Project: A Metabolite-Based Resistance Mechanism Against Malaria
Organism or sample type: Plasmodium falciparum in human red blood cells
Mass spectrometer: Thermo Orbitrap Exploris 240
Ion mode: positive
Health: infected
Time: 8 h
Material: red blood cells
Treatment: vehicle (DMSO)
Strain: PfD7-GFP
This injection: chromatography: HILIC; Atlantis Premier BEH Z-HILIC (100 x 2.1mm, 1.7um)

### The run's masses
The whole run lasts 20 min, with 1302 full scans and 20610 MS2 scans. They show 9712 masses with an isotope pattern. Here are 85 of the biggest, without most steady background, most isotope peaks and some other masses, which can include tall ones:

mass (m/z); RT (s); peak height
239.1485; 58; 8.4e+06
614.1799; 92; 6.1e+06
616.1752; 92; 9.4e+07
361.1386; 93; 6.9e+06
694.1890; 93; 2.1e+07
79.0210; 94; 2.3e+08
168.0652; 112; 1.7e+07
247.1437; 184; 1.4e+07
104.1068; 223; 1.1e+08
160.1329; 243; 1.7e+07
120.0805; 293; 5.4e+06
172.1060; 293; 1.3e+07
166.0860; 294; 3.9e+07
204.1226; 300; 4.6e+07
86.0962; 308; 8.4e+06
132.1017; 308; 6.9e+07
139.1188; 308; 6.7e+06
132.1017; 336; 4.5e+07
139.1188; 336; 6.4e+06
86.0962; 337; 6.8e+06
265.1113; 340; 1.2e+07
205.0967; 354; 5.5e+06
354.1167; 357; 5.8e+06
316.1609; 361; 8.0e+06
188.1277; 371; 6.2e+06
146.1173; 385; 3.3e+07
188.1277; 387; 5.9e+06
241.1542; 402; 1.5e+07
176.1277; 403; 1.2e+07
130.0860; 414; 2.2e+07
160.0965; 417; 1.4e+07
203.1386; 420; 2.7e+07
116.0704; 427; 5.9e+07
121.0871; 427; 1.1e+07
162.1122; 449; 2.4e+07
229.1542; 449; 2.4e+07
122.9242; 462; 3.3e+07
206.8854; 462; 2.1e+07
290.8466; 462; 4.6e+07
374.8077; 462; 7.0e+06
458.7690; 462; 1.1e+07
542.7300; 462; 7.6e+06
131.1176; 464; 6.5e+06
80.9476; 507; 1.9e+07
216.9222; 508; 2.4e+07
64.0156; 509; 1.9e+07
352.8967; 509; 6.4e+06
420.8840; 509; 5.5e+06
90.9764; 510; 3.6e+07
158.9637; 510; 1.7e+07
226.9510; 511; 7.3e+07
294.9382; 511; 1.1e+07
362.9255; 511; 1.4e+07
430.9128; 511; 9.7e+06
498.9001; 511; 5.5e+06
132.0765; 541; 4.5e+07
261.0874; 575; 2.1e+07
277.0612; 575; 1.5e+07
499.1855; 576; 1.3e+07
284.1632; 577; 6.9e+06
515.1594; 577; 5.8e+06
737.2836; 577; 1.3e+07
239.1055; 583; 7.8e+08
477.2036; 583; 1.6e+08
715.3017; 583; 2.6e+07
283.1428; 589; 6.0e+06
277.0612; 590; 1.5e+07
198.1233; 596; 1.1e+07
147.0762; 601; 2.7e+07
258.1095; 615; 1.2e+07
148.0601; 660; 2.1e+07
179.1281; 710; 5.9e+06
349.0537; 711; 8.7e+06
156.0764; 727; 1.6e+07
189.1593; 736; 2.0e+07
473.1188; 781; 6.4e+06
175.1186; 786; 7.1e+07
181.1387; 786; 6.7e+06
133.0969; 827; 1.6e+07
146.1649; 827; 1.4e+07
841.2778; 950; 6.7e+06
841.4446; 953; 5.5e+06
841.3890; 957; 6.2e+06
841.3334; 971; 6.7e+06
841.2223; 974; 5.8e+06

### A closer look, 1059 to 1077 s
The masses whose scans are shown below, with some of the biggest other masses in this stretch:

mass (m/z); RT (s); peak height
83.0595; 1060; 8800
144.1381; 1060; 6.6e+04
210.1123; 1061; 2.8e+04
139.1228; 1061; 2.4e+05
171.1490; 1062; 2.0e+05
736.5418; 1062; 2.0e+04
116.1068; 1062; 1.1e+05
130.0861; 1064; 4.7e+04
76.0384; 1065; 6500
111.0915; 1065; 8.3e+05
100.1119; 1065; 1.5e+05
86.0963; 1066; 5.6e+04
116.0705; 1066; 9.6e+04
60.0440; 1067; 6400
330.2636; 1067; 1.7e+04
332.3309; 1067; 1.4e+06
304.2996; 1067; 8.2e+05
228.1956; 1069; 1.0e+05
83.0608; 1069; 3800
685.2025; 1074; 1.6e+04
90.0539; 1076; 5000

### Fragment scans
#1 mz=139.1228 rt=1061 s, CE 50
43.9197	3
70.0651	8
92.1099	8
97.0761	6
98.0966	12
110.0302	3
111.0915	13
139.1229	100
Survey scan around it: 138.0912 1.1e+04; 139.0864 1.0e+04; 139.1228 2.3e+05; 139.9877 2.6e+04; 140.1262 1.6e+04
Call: The ion is C8H15N2+.
Fragment ions: 139.1229 precursor; 111.0915 C6H11N2+ loss of C2H4; 98.0966 C6H12N+ loss of C2H3N; 97.0761 C5H9N2+ loss of C3H6; 70.0651 C4H8N+ loss of C4H7N

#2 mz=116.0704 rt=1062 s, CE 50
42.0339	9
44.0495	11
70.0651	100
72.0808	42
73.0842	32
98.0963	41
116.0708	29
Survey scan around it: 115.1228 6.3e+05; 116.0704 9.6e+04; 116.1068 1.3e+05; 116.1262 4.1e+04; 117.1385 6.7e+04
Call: [M+H]+ of C5H9NO2: Proline, O=C(O)C1CCCN1. Class: Carboxylic acids and derivatives.
Candidates for C5H9NO2 [M+H]+, with the chance of each: Proline, O=C(O)C1CCCN1: 90%; other: 10%
Fragment ions: 116.0708 precursor; 72.0808 C4H10N+ loss of CO2; 70.0651 C4H8N+ pyrrolinium (proline/pyrrolidine immonium); 44.0495 C2H6N+ loss of C3H4O2; 42.0339 C2H4N+ loss of C3H6O2

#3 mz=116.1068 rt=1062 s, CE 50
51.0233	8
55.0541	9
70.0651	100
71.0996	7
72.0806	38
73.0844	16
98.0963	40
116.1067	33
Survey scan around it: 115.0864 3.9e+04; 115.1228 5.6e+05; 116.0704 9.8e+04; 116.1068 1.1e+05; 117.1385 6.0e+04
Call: The ion is C6H14NO+.
Fragment ions: 116.1067 precursor; 98.0963 C6H12N+ loss of H2O; 72.0806 C4H10N+ loss of C2H4O; 70.0651 C4H8N+ loss of C2H6O; 55.0541 C4H7+ loss of C2H7NO; 51.0233 C4H3+

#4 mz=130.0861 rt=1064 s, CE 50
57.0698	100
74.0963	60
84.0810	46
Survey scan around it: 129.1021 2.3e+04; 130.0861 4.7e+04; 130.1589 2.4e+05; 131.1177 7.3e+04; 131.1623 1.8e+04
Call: Likely formula C6H11NO2 ([M+H]+, ion C6H12NO2+).
Candidates for C6H11NO2 [M+H]+, with the chance of each: Pipecolic acid, O=C(O)C1CCCCN1: 21%; 2-imino-4-methylpentanoic acid, CC(C)CC(=N)C(=O)O: 3%; other: 76%
Fragment ions: 84.0810 C5H10N+ loss of CH2O2; 74.0963 C4H12N+ loss of C2O2; 57.0698 C4H9+ loss of C2H3NO2

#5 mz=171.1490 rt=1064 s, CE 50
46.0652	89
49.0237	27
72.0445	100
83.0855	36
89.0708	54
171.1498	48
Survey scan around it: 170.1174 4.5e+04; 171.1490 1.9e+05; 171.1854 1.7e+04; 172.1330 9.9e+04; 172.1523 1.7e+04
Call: [M+H]+ of C9H18N2O: 3-Cyclohexyl-1,1-dimethylurea, CN(C)C(=O)NC1CCCCC1. Class: Organic carbonic acids and derivatives.
Candidates for C9H18N2O [M+H]+, with the chance of each: 3-Cyclohexyl-1,1-dimethylurea, CN(C)C(=O)NC1CCCCC1: 91%; other: 9%
Fragment ions: 171.1498 precursor; 89.0708 C3H9N2O+ loss of C6H10; 83.0855 C6H11+ loss of C3H8N2O; 72.0445 C3H6NO+ loss of C6H13N; 46.0652 C2H8N+ loss of C7H11NO

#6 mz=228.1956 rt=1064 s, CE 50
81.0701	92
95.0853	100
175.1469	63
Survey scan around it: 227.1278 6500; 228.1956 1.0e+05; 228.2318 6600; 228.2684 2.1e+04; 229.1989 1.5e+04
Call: The ion is C13H26NO2+.
Fragment ions: 95.0853 C7H11+ loss of C6H15NO2; 81.0701 C6H9+ loss of C7H17NO2

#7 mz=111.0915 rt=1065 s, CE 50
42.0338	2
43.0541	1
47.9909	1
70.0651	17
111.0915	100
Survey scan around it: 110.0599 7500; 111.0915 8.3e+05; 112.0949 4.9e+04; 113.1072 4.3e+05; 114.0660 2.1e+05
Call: The ion is C6H11N2+.
Fragment ions: 111.0915 precursor; 70.0651 C4H8N+ loss of C2H3N; 43.0541 C3H7+ loss of C3H4N2; 42.0338 C2H4N+ loss of C4H7N

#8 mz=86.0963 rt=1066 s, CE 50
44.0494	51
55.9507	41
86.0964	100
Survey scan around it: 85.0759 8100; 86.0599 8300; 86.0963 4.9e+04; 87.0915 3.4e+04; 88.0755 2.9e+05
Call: The ion is C5H12N+.
Fragment ions: 86.0964 precursor; 44.0494 C2H6N+ loss of C3H6

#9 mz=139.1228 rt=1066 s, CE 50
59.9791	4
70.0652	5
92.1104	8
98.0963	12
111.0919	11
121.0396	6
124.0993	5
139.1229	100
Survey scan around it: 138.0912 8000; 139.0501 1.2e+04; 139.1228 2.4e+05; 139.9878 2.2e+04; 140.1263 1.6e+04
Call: The ion is C8H15N2+.
Fragment ions: 139.1229 precursor; 111.0919 C6H11N2+ loss of C2H4; 98.0963 C6H12N+ loss of C2H3N; 70.0652 C4H8N+ loss of C4H7N

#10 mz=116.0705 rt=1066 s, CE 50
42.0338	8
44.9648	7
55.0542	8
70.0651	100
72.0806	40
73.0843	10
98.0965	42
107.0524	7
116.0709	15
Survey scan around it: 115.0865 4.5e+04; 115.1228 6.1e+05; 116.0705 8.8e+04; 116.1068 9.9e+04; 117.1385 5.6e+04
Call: [M+H]+ of C5H9NO2: Proline, O=C(O)C1CCCN1. Class: Carboxylic acids and derivatives.
Candidates for C5H9NO2 [M+H]+, with the chance of each: Proline, O=C(O)C1CCCN1: 91%; other: 9%
Fragment ions: 116.0709 precursor; 72.0806 C4H10N+ loss of CO2; 70.0651 C4H8N+ pyrrolinium (proline/pyrrolidine immonium); 55.0542 C4H7+ loss of CH3NO2; 42.0338 C2H4N+ loss of C3H6O2

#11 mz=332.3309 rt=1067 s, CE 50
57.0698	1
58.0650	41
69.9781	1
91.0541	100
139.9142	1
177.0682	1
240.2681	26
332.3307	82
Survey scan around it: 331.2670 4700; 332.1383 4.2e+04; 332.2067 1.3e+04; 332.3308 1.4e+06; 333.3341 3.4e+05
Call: [M]+ of C23H42N: Benzyl-dimethyl-tetradecylammonium, CCCCCCCCCCCCCC[N+](C)(C)Cc1ccccc1, or an isomer much like it. Class: Benzene and substituted derivatives.
Fragment ions: 332.3307 precursor; 240.2681 C16H34N+ loss of C7H8; 91.0541 C7H7+; 58.0650 C3H8N+

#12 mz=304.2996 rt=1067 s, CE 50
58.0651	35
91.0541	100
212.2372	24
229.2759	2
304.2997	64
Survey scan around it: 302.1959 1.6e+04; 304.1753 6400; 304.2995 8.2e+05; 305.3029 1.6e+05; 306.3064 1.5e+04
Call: [M]+ of C21H38N: Benzododecinium, CCCCCCCCCCCC[N+](C)(C)Cc1ccccc1, or an isomer much like it. Class: Benzene and substituted derivatives.
Fragment ions: 304.2997 precursor; 212.2372 C14H30N+ loss of C7H8; 91.0541 C7H7+; 58.0651 C3H8N+

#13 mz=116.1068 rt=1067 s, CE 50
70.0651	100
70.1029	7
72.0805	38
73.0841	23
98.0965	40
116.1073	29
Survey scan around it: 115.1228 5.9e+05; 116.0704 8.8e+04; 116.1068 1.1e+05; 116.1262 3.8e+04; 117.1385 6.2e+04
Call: The ion is C6H14NO+.
Fragment ions: 116.1073 precursor; 98.0965 C6H12N+ loss of H2O; 72.0805 C4H10N+ loss of C2H4O; 70.0651 C4H8N+ loss of C2H6O

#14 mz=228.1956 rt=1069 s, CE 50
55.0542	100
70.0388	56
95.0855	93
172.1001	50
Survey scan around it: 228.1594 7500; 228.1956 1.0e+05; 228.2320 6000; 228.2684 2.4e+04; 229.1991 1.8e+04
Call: The ion is C13H26NO2+.
Fragment ions: 95.0855 C7H11+ loss of C6H15NO2; 55.0542 C4H7+ loss of C9H19NO2

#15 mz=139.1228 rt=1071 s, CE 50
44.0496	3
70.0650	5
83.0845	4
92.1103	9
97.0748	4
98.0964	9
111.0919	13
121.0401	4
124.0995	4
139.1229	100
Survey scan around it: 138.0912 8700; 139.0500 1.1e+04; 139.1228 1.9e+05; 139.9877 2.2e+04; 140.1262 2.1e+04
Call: The ion is C8H15N2+.
Fragment ions: 139.1229 precursor; 111.0919 C6H11N2+ loss of C2H4; 98.0964 C6H12N+ loss of C2H3N; 83.0845 C6H11+ loss of C2H4N2; 70.0650 C4H8N+ loss of C4H7N; 44.0496 C2H6N+ loss of C6H9N

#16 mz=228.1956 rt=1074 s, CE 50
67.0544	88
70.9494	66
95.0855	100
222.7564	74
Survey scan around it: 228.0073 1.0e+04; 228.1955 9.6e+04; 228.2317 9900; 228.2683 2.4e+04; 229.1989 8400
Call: The ion is C13H26NO2+.
Fragment ions: 95.0855 C7H11+ loss of C6H15NO2; 67.0544 C5H7+ loss of C8H19NO2

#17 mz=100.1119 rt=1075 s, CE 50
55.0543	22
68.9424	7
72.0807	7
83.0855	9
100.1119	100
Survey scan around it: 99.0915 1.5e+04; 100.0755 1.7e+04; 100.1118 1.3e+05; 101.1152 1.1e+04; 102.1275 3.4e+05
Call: Likely formula C6H13N ([M+H]+, ion C6H14N+). Class: Organonitrogen compounds.
Candidates for C6H13N [M+H]+, with the chance of each: Cyclohexylamine, NC1CCCCC1: 18%; Hexamethyleneimine, C1CCCNCC1: 7%; 1,2-dimethylcyclobutan-1-amine, CC1CCC1(C)N: 7%; other: 68%
Fragment ions: 100.1119 precursor; 83.0855 C6H11+ loss of NH3; 72.0807 C4H10N+ loss of C2H4; 55.0543 C4H7+ loss of C2H7N

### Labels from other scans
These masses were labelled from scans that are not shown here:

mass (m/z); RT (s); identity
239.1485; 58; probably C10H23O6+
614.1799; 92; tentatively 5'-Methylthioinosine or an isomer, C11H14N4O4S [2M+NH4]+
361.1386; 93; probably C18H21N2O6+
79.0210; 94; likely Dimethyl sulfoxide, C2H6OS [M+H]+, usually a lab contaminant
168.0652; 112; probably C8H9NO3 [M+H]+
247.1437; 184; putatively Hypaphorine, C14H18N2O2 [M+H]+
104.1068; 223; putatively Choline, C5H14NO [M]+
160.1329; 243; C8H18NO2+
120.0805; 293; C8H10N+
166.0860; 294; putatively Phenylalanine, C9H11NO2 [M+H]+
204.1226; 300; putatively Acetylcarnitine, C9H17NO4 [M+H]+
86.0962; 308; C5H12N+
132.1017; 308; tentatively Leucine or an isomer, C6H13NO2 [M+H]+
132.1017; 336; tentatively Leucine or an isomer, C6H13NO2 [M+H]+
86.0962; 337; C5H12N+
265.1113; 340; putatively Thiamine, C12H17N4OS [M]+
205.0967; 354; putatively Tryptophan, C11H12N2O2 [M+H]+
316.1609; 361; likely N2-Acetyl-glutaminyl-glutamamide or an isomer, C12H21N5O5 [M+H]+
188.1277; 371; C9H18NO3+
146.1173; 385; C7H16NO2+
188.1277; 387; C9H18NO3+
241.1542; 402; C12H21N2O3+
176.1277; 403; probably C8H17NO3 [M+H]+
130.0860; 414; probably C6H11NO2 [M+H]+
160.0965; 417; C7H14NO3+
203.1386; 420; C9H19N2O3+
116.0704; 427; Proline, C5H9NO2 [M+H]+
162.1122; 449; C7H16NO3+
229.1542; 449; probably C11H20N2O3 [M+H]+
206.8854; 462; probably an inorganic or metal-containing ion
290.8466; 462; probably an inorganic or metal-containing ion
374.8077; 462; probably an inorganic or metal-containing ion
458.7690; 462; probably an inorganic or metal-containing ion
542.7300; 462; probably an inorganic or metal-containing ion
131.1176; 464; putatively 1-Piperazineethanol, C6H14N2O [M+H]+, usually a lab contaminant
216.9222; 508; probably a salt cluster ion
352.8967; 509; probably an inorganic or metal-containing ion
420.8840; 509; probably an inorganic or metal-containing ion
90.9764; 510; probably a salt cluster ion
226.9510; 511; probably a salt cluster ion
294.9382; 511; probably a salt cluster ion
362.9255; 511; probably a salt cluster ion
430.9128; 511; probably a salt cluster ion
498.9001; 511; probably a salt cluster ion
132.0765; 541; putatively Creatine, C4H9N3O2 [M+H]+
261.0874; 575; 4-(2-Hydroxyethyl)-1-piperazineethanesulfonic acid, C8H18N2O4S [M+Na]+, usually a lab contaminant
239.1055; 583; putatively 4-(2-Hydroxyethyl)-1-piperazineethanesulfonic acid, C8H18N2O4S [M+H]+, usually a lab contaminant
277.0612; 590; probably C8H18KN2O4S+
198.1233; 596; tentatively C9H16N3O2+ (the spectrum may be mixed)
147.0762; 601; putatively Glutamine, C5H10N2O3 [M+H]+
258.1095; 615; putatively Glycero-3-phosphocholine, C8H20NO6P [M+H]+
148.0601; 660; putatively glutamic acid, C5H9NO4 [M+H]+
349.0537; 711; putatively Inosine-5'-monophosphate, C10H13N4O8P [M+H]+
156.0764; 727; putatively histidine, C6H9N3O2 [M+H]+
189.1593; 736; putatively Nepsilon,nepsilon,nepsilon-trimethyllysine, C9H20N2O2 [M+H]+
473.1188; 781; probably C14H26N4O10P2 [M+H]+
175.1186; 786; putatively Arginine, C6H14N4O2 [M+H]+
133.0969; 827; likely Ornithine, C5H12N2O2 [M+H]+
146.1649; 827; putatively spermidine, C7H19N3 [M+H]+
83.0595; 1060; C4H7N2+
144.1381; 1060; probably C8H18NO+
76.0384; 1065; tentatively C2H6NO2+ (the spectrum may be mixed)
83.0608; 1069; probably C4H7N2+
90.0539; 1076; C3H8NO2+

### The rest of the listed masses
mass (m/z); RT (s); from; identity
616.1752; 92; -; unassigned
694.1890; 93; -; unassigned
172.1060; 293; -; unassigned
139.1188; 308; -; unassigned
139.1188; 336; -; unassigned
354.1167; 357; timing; probably [M+K]+ of the molecule that gives 316.1609 (likely N2-Acetyl-glutaminyl-glutamamide or an isomer)
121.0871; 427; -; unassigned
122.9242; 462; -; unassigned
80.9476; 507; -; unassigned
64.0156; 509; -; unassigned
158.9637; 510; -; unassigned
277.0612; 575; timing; probably [M+K]+ of the molecule that gives 261.0874 (C8H18N2O4S), usually a lab contaminant
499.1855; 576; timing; probably [2M+Na]+ of the molecule that gives 261.0874 (C8H18N2O4S), usually a lab contaminant
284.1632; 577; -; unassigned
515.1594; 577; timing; probably [2M+K]+ of the molecule that gives 261.0874 (C8H18N2O4S), usually a lab contaminant
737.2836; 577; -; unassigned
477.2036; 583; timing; probably [2M+H]+ of the molecule that gives 239.1055 (C8H18N2O4S), usually a lab contaminant
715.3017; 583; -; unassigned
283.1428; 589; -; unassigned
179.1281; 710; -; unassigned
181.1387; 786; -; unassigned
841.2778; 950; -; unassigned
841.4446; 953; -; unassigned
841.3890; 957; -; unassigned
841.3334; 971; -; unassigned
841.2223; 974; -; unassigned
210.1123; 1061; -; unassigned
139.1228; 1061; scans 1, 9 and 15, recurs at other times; C8H15N2+ (perhaps background, or a peak's tail)
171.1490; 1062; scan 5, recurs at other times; 3-Cyclohexyl-1,1-dimethylurea, C9H18N2O [M+H]+ (perhaps background, or a peak's tail)
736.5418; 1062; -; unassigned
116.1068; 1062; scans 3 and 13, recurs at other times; C6H14NO+ (perhaps background, or a peak's tail)
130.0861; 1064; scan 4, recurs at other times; probably C6H11NO2 [M+H]+ (perhaps background, or a peak's tail)
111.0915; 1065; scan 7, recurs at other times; C6H11N2+ (perhaps background, or a peak's tail)
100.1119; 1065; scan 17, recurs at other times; probably C6H13N [M+H]+ (perhaps background, or a peak's tail)
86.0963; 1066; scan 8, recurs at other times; C5H12N+ (perhaps background, or a peak's tail)
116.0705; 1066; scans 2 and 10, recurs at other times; Proline, C5H9NO2 [M+H]+ (perhaps background, or a peak's tail)
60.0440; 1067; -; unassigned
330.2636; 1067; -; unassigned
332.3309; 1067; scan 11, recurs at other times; Benzyl-dimethyl-tetradecylammonium or an isomer, C23H42N [M]+, usually a lab contaminant (perhaps background, or a peak's tail)
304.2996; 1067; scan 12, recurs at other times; Benzododecinium or an isomer, C21H38N [M]+, usually a lab contaminant (perhaps background, or a peak's tail)
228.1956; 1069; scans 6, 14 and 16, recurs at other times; C13H26NO2+ (perhaps background, or a peak's tail)
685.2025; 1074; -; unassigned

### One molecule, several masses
- At 361 s, 2 masses probably come from one molecule, likely N2-Acetyl-glutaminyl-glutamamide or an isomer (C12H21N5O5): 316.1609 [M+H]+ and 354.1167 [M+K]+.
- At 575 s, 4 masses probably come from one molecule, 4-(2-Hydroxyethyl)-1-piperazineethanesulfonic acid (C8H18N2O4S), usually a lab contaminant: 261.0874 [M+Na]+, 277.0612 [M+K]+, 499.1855 [2M+Na]+ and 515.1594 [2M+K]+.
- At 583 s, 2 masses probably come from one molecule, putatively 4-(2-Hydroxyethyl)-1-piperazineethanesulfonic acid (C8H18N2O4S), usually a lab contaminant: 239.1055 [M+H]+ and 477.2036 [2M+H]+.